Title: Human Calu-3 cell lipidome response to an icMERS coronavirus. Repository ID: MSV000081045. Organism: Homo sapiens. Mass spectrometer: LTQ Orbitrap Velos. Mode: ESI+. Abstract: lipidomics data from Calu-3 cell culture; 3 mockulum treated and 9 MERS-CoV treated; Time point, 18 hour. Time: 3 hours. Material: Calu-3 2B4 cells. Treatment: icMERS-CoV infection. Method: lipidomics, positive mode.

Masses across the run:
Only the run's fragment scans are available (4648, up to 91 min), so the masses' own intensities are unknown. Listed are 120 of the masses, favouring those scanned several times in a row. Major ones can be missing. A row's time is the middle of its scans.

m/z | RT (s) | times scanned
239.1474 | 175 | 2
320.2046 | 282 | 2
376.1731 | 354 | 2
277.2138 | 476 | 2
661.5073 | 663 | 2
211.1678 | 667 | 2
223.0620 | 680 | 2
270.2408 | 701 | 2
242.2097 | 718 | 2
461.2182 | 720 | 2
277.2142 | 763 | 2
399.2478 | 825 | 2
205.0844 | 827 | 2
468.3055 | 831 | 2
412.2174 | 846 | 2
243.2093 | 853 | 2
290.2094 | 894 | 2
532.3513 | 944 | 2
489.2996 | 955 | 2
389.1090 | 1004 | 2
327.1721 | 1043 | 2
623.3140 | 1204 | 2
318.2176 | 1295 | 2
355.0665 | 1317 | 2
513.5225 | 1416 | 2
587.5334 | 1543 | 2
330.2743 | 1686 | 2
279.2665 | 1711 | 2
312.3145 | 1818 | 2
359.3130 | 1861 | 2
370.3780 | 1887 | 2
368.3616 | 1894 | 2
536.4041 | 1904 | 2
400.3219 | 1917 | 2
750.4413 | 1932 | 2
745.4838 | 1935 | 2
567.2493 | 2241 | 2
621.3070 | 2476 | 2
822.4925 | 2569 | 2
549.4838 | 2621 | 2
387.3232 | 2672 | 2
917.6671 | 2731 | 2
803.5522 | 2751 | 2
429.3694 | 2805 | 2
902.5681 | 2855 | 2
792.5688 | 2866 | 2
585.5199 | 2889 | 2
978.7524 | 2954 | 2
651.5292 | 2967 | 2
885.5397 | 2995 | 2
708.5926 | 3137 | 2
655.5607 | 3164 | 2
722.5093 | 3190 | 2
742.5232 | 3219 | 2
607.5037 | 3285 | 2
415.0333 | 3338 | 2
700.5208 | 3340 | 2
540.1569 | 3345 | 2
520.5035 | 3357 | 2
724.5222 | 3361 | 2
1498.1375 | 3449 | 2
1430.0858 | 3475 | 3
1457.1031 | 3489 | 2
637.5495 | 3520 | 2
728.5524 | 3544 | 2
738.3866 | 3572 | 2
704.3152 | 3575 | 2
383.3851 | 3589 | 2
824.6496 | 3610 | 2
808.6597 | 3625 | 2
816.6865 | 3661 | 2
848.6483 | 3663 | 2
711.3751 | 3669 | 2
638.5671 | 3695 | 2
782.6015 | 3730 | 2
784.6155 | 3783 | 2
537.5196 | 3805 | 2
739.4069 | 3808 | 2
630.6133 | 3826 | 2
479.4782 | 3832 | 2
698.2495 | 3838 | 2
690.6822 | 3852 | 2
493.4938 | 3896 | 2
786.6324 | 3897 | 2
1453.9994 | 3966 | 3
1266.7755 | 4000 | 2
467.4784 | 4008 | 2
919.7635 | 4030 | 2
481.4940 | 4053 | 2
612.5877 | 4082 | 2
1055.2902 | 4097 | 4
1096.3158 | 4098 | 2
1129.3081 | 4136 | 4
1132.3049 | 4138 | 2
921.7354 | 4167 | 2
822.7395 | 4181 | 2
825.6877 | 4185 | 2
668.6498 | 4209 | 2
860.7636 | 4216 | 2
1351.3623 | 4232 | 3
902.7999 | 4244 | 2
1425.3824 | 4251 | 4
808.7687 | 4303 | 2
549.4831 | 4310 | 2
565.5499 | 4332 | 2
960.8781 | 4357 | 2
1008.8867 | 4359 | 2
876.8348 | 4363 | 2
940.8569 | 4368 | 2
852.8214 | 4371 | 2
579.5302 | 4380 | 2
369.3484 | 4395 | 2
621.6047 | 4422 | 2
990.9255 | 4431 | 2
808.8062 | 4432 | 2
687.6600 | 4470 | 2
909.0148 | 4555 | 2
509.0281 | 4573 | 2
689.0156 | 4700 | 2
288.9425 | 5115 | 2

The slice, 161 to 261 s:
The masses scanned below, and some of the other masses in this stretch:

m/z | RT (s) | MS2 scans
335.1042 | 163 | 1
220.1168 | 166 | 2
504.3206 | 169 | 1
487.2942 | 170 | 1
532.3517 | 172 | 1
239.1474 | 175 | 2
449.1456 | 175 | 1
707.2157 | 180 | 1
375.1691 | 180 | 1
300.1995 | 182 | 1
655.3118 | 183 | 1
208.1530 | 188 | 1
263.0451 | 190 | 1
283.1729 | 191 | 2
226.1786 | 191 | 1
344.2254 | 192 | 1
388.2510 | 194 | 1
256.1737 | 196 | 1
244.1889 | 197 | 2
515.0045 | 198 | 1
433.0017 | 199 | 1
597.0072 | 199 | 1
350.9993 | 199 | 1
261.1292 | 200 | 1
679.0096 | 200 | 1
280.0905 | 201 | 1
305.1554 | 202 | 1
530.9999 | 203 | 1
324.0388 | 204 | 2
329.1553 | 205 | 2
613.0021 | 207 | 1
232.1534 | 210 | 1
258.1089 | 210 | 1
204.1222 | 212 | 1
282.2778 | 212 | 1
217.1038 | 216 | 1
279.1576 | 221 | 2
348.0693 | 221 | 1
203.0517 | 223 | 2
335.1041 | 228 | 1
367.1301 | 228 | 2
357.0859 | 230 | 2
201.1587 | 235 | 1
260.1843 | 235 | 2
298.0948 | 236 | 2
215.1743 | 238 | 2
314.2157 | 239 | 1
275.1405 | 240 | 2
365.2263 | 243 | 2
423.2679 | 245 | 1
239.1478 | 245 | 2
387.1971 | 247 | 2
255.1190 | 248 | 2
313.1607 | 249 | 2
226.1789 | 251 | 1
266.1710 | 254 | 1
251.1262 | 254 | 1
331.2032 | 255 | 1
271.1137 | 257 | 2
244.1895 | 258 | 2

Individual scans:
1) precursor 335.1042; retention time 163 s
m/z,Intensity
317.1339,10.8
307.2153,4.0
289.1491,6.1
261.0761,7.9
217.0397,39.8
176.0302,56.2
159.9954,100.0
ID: Ion formula probably C16H19N2O4S+. This scan alone may not settle the call.

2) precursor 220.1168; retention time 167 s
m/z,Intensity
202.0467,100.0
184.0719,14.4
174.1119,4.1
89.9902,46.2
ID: The ion is C9H18NO5+. This scan alone may not settle the call. Much of the strong signal is not assigned to this ion.

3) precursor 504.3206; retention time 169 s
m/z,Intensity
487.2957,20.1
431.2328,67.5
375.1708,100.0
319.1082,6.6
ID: Ion formula probably C29H47NO4P+.
Possible structures for C29H43O4P [M+NH4]+ (probability): CC(C)(C)c1cc2c(c(C(C)(C)C)c1)OP(=O)(O)Oc1c(cc(C(C)(C)C)cc1C(C)(C)C)C2, p=0.47; not listed, p=0.53
Peaks: 319.1082 C17H20O4P+ (loss of C12H27N); 375.1708 C21H28O4P+ (loss of C8H19N); 431.2328 C25H36O4P+ (loss of C4H11N); 487.2957 C29H44O4P+ (loss of NH3)

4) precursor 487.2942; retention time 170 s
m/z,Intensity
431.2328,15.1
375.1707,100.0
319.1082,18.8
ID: [M+H]+ of C29H43O4P; best candidate, uncertain: CC(C)(C)c1cc2c(c(C(C)(C)C)c1)OP(=O)(O)Oc1c(cc(C(C)(C)C)cc1C(C)(C)C)C2.
Possible structures for C29H43O4P [M+H]+ (probability): CC(C)(C)c1cc2c(c(C(C)(C)C)c1)OP(=O)(O)Oc1c(cc(C(C)(C)C)cc1C(C)(C)C)C2, p=0.54; CC(C)(C)c1ccc2c(C(C)(C)C)c1Cc1c(C(C)(C)C)ccc(c1C(C)(C)C)OP(=O)(O)O2, p=0.04; COP1(=O)Oc2c(cc(C(C)(C)C)cc2C(C)(C)C)-c2cc(C(C)(C)C)cc(C(C)(C)C)c2O1, p=0.04; CC(C)(C)c1cc2c(c(C(C)(C)C)c1)Cc1c(cc(C(C)(C)C)cc1C(C)(C)C)OP(=O)(O)O2, p=0.04; not listed, p=0.34
Peaks: 319.1082 C17H20O4P+ (loss of C12H24); 375.1707 C21H28O4P+ (loss of C8H16); 431.2328 C25H36O4P+ (loss of C4H8)

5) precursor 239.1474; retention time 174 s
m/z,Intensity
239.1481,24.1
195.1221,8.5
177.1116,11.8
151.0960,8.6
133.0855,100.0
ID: [M+H]+ of C10H22O6; best candidate, uncertain: pentaethylene glycol, OCCOCCOCCOCCOCCO.
Possible structures for C10H22O6 [M+H]+ (probability): pentaethylene glycol, OCCOCCOCCOCCOCCO, p=0.68; not listed, p=0.32
Peaks: 133.0855 C6H13O3+ (loss of C4H10O3); 151.0960 C6H15O4+ (loss of C4H8O2); 177.1116 C8H17O4+ (loss of C2H6O2); 195.1221 C8H19O5+ (loss of C2H4O); 239.1481 C10H23O6+ precursor

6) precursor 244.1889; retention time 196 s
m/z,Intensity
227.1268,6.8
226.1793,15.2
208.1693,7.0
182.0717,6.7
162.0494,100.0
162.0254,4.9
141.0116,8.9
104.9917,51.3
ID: Ion formula probably C13H26NO3+. This scan alone may not settle the call.

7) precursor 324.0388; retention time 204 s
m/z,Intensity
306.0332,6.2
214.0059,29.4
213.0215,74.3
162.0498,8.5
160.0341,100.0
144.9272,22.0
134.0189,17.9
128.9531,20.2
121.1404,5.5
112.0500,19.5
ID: Ranked ion formulas (unconfirmed): C10H15ClN3O5S+, score 0.08. Small ions: 112.0500 C4H6N3O+.

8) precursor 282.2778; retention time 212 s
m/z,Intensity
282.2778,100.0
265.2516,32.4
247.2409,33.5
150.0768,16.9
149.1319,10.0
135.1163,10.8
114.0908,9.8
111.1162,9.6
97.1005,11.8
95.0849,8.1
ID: Tentatively the lipid FA 18:1 amide (C18H35NO, [M+H]+).
Peaks: 95.0849 C7H11+ (loss of C11H25NO); 97.1005 C7H13+ (loss of C11H23NO); 111.1162 C8H15+ (loss of C10H21NO); 114.0908 C6H12NO+ (loss of C12H24); 135.1163 C10H15+; 149.1319 C11H17+; 247.2409 C18H31+ (loss of H2O + NH3); 265.2516 C18H33O+ (loss of NH3); 282.2778 C18H36NO+ precursor

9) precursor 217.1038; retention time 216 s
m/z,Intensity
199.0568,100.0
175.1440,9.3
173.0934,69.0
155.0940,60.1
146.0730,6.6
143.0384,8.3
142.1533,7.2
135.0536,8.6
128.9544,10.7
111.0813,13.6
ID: Ion formula probably C9H14N4NaO+. This scan alone may not settle the call.

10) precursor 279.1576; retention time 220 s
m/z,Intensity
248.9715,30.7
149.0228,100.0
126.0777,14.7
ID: Ion formula probably C16H23O4+.
Possible structures for C16H22O4 [M+H]+ (probability): Octyl hydrogen phthalate, CCCCCCCCOC(=O)c1ccccc1C(=O)O, p=0.26; not listed, p=0.74
Peaks: 149.0228 C8H5O3+ (loss of C8H18O)

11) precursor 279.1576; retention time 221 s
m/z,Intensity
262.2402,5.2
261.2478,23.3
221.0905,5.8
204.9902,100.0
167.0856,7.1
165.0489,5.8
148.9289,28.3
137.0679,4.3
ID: Ion formula probably C16H23O4+. This scan alone may not settle the call. Much of the strong signal is not assigned to this ion.

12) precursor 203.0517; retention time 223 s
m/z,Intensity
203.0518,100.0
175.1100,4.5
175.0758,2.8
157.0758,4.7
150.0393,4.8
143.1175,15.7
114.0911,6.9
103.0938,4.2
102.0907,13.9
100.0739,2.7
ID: Small ions: 157.0758 C10H9N2+.

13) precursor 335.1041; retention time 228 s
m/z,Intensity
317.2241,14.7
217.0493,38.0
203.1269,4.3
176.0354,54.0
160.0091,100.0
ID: Likely Penicillin G, CC1(C)SC2C(NC(=O)Cc3ccccc3)C(=O)N2C1C(=O)O or a close isomer (C16H18N2O4S, [M+H]+). This scan alone may not settle the call.
Peaks: 217.0493 C12H9O4+ (loss of C4H10N2S)

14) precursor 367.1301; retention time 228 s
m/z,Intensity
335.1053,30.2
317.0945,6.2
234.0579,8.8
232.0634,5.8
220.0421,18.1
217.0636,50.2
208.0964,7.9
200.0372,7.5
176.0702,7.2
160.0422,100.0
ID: Likely COC(=O)C(NC(=O)Cc1ccccc1)C1NC(C(=O)O)C(C)(C)S1 (C17H22N2O5S, [M+H]+). Class: Carboxylic acids and derivatives.
Possible structures for C17H22N2O5S [M+H]+ (probability): COC(=O)C(NC(=O)Cc1ccccc1)C1NC(C(=O)O)C(C)(C)S1, p=0.72; not listed, p=0.28
Peaks: 160.0422 C6H10NO2S+ (piece *C1NC(C(=O)O)C(C)(C)S1); 176.0702 C10H10NO2+ (loss of C7H13NO3S); 200.0372 C8H10NO3S+ (loss of C9H13NO2); 208.0964 C11H14NO3+ (piece *C(NC(=O)Cc1ccccc1)C(=O)OC); 220.0421 C11H10NO2S+ (loss of C6H13NO3); 232.0634 C9H14NO4S+ (piece *C(C(=O)OC)C1NC(C(=O)O)C(C)(C)S1); 234.0579 C12H12NO2S+ (loss of C5H11NO3); 317.0945 C16H17N2O3S+; 335.1053 C16H19N2O4S+ (loss of CH4O)

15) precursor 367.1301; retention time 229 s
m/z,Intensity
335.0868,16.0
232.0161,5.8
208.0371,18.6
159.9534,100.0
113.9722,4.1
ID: The ion is C17H23N2O5S+. This scan alone may not settle the call. Much of the strong signal is not assigned to this ion.

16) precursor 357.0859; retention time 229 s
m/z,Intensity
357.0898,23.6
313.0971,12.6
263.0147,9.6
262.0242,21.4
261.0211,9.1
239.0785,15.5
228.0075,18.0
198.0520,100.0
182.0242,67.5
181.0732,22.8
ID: Appears at about the same time as scan 13, and together they fit one molecule, C16H18N2O4S, as [M+H]+ there and [M+Na]+ here. Likely Penicillin G, CC1(C)SC2C(NC(=O)Cc3ccccc3)C(=O)N2C1C(=O)O or a close isomer (C16H18N2O4S, [M+Na]+).
Peaks: 181.0732 C10H10N2Na+ (loss of C6H8O4S); 182.0242 C6H9NNaO2S+ (loss of C10H9NO2); 198.0520 C10H9NNaO2+ (loss of C6H9NO2S); 228.0075 C10H7NNaO2S+ (loss of C6H11NO2); 239.0785 C12H12N2NaO2+ (loss of C4H6O2S); 261.0211 C13H9O4S+ (loss of C3H9N2Na); 313.0971 C15H18N2NaO2S+ (loss of CO2); 357.0898 C16H18N2NaO4S+ precursor

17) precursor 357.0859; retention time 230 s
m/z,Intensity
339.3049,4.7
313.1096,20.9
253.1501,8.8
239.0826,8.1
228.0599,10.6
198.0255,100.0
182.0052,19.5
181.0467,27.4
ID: Appears at about the same time as scan 13, and together they fit one molecule, C16H18N2O4S, as [M+H]+ there and [M+Na]+ here. That would make the ion C16H18N2NaO4S+.

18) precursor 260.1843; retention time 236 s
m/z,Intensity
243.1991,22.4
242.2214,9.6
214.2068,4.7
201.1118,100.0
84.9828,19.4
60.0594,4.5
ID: The ion is C13H26NO4+. This scan alone may not settle the call.
Peaks: 201.1118 C10H17O4+ (loss of C3H9N)

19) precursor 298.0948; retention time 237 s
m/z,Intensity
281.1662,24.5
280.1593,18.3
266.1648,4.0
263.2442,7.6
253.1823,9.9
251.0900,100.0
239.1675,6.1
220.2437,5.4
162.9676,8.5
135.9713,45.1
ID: The ion is C11H16N5O3S+. This scan alone may not settle the call. Much of the strong signal is not assigned to this ion.

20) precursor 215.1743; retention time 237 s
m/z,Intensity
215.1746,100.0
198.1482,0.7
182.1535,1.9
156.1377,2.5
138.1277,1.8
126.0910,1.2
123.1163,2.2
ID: [M+H]+ of C11H22N2O2; best candidate, uncertain: N-(1-hydroxy-2,2,6,6-tetramethylpiperidin-4-yl)acetamide, CC(=O)NC1CC(C)(C)N(O)C(C)(C)C1.
Possible structures for C11H22N2O2 [M+H]+ (probability): N-(1-hydroxy-2,2,6,6-tetramethylpiperidin-4-yl)acetamide, CC(=O)NC1CC(C)(C)N(O)C(C)(C)C1, p=0.65; N-(1-hydroxy-2,2,6,6-tetramethylpiperidin-3-yl)acetamide, CC(=O)NC1CCC(C)(C)N(O)C1(C)C, p=0.03; N-(1-hydroxy-2,2,5,6-tetramethylpiperidin-4-yl)acetamide, CC(=O)NC1CC(C)(C)N(O)C(C)C1C, p=0.03; not listed, p=0.29
Peaks: 123.1163 C9H15+ (loss of C2H8N2O2); 126.0910 C7H12NO+ (loss of C4H11NO); 138.1277 C9H16N+ (loss of C2H7NO2); 156.1377 C9H18NO+ (loss of C2H5NO); 198.1482 C11H20NO2+ (loss of NH3); 215.1746 C11H23N2O2+ precursor

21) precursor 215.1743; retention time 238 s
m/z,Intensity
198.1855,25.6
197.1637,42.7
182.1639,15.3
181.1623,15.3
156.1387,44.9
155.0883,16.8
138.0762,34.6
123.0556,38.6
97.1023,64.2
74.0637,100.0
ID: The ion is C11H23N2O2+. This scan alone may not settle the call. Much of the strong signal is not assigned to this ion.

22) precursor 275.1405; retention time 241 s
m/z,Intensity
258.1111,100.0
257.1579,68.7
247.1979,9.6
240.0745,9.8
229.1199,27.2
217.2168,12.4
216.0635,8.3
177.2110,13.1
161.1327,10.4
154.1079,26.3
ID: The ion is C12H23N2O3S+. This scan alone may not settle the call. Much of the strong signal is not assigned to this ion.

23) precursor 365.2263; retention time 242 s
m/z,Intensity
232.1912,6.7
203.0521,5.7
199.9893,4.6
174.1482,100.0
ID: Ranked ion formulas (unconfirmed): C16H33N2O7+, score 0.11. Small ions: 174.1482 C9H20NO2+.

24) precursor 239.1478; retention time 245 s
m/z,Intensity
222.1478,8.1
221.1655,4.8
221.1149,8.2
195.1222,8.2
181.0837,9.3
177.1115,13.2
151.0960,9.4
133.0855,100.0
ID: Likely pentaethylene glycol, OCCOCCOCCOCCOCCO (C10H22O6, [M+H]+).
Possible structures for C10H22O6 [M+H]+ (probability): pentaethylene glycol, OCCOCCOCCOCCOCCO, p=0.75; not listed, p=0.25
Peaks: 133.0855 C6H13O3+ (piece *CCOCCOCCO); 151.0960 C6H15O4+ (piece *OCCOCCOCCO); 177.1115 C8H17O4+ (piece *CCOCCOCCOCCO); 195.1222 C8H19O5+ (loss of C2H4O)

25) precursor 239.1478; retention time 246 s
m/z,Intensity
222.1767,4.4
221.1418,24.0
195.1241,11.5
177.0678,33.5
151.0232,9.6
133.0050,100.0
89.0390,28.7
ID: The ion is C10H23O6+. This scan alone may not settle the call. Much of the strong signal is not assigned to this ion.

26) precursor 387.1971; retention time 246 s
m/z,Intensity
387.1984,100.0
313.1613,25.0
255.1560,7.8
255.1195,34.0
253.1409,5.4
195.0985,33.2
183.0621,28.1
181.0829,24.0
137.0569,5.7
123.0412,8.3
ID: Ion C17H32NaO8+, likely [M+Na]+ of C17H32O8; structure open.
Peaks: 123.0412 C5H8NaO2+; 137.0569 C6H10NaO2+; 181.0829 C8H14NaO3+; 183.0621 C7H12NaO4+; 195.0985 C9H16NaO3+ (loss of C8H16O5); 253.1409 C12H22NaO4+ (loss of C5H10O4); 255.1195 C11H20NaO5+ (loss of C6H12O3); 255.1560 C12H24NaO4+ (loss of C5H8O4); 313.1613 C14H26NaO6+ (loss of C3H6O2); 387.1984 C17H32NaO8+ precursor

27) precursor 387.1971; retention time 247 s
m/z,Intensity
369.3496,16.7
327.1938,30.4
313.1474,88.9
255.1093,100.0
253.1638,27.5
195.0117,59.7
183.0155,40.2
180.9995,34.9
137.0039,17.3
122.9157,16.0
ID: Ion formula probably C17H32NaO8+. This scan alone may not settle the call.

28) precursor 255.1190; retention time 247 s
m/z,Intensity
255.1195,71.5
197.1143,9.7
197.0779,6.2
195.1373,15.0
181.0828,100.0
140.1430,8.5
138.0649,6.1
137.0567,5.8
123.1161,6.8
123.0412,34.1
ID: Ion formula probably C11H20NaO5+.
Peaks: 123.0412 C5H8NaO2+ (loss of C6H12O3); 123.1161 C9H15+ (loss of C2H5NaO5); 137.0567 C6H10NaO2+ (loss of C5H10O3); 181.0828 C8H14NaO3+ (loss of C3H6O2); 197.0779 C8H14NaO4+ (loss of C3H6O); 197.1143 C9H18NaO3+ (loss of C2H2O2); 255.1195 C11H20NaO5+ precursor

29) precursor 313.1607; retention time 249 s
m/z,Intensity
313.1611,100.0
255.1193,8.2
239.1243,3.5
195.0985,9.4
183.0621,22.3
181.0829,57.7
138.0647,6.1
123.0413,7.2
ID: Ion C14H26NaO6+, likely [M+Na]+ of C14H26O6; structure open.
Peaks: 123.0413 C5H8NaO2+ (loss of C9H18O4); 181.0829 C8H14NaO3+ (loss of C6H12O3); 183.0621 C7H12NaO4+ (loss of C7H14O2); 195.0985 C9H16NaO3+ (loss of C5H10O3); 239.1243 C11H20NaO4+ (loss of C3H6O2); 255.1193 C11H20NaO5+ (loss of C3H6O); 313.1611 C14H26NaO6+ precursor

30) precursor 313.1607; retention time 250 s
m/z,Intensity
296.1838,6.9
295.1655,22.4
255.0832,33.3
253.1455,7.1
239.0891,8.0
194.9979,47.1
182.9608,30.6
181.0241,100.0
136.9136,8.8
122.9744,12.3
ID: Ion formula probably C14H26NaO6+. This scan alone may not settle the call. Much of the strong signal is not assigned to this ion.

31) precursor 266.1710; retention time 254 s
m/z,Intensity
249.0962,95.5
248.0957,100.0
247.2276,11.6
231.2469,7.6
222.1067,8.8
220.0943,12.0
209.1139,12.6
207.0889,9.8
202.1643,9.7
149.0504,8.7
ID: Ion formula probably C13H25NNaO3+. Another ion of the same compound would help confirm this. Much of the strong signal is not assigned to this ion.

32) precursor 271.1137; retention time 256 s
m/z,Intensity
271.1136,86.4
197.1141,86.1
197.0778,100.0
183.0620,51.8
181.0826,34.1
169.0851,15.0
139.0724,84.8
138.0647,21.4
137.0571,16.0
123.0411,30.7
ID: Ion formula probably C11H20NaO6+. This spectrum alone may not be enough to confirm it.
Peaks: 123.0411 C5H8NaO2+ (loss of C6H12O4); 137.0571 C6H10NaO2+ (loss of C5H10O4); 139.0724 C6H12NaO2+ (loss of C5H8O4); 169.0851 C9H13O3+; 181.0826 C8H14NaO3+ (loss of C3H6O3); 183.0620 C7H12NaO4+ (loss of C4H8O2); 197.0778 C8H14NaO4+ (loss of C3H6O2); 197.1141 C9H18NaO3+ (loss of C2H2O3); 271.1136 C11H20NaO6+ precursor

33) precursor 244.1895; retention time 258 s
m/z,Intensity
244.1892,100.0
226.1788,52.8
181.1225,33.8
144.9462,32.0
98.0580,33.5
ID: Ion formula probably C13H26NO3+.
Peaks: 181.1225 C11H17O2+; 226.1788 C13H24NO2+ (loss of H2O); 244.1892 C13H26NO3+ precursor

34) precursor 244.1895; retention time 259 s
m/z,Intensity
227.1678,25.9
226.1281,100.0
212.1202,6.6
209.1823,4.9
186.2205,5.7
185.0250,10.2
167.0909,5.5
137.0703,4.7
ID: The ion is C13H26NO3+. This scan alone may not settle the call. Much of the strong signal is not assigned to this ion.

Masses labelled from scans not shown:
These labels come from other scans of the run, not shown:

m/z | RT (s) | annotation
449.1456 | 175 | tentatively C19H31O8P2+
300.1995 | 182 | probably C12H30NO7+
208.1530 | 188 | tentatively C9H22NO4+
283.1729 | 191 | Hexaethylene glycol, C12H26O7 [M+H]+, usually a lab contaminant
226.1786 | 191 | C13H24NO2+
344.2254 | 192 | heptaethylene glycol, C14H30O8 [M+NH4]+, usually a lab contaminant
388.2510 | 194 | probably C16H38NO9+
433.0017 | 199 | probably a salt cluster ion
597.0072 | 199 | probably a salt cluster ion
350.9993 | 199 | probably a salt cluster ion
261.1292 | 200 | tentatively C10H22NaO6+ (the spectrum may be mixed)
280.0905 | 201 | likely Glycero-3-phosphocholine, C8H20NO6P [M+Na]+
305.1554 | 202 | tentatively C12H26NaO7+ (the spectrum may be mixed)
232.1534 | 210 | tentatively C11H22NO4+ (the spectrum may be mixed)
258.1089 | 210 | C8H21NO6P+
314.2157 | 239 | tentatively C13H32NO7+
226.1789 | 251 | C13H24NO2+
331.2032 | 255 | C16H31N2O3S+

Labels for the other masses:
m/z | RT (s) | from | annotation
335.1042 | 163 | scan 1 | tentatively C16H19N2O4S+
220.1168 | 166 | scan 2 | probably C9H18NO5+ (the spectrum may be mixed)
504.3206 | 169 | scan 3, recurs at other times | tentatively C29H47NO4P+ (perhaps background, or a peak's tail)
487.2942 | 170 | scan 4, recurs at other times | tentatively CC(C)(C)c1cc2c(c(C(C)(C)C)c1)OP(=O)(O)Oc1c(cc(C(C)(C)C)cc1C(C)(C)C)C2, C29H43O4P [M+H]+, usually a lab contaminant (perhaps background, or a peak's tail)
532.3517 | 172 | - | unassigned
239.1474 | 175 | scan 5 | tentatively pentaethylene glycol, C10H22O6 [M+H]+, usually a lab contaminant
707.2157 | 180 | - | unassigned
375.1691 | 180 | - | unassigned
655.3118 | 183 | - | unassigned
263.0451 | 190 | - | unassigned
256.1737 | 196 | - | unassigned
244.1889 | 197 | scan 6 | tentatively C13H26NO3+
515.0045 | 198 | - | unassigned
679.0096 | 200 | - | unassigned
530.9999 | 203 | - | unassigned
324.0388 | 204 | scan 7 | unassigned
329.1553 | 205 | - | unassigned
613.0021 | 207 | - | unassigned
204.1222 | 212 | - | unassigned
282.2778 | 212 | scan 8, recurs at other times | tentatively FA 18:1 amide, C18H35NO [M+H]+, usually a lab contaminant (perhaps background, or a peak's tail)
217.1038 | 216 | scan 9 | tentatively C9H14N4NaO+
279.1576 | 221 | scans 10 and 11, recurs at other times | tentatively C16H23O4+ (perhaps background, or a peak's tail)
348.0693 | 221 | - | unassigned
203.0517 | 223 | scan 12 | unassigned
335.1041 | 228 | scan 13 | likely Penicillin G or an isomer, C16H18N2O4S [M+H]+
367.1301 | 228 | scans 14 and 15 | likely COC(=O)C(NC(=O)Cc1ccccc1)C1NC(C(=O)O)C(C)(C)S1, C17H22N2O5S [M+H]+
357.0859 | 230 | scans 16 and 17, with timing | probably [M+Na]+ of the molecule that gives 335.1041 (likely Penicillin G or an isomer)
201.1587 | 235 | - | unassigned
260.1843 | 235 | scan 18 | probably C13H26NO4+
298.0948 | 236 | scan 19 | probably C11H16N5O3S+ (the spectrum may be mixed)
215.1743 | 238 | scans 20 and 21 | tentatively N-(1-hydroxy-2,2,6,6-tetramethylpiperidin-4-yl)acetamide, C11H22N2O2 [M+H]+, usually a lab contaminant
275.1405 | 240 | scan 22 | probably C12H23N2O3S+ (the spectrum may be mixed)
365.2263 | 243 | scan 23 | unassigned
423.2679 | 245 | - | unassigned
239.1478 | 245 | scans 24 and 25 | likely pentaethylene glycol, C10H22O6 [M+H]+, usually a lab contaminant
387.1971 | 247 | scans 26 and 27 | probably C17H32O8 [M+Na]+
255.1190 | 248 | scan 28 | tentatively C11H20NaO5+
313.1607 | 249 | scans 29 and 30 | probably C14H26O6 [M+Na]+
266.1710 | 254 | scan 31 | tentatively C13H25NNaO3+ (the spectrum may be mixed)
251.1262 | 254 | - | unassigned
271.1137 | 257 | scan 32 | tentatively C11H20NaO6+
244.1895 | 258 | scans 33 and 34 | tentatively C13H26NO3+

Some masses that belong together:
- At 228 s, 2 masses probably come from one molecule, likely Penicillin G or an isomer (C16H18N2O4S): 335.1041 [M+H]+ and 357.0859 [M+Na]+.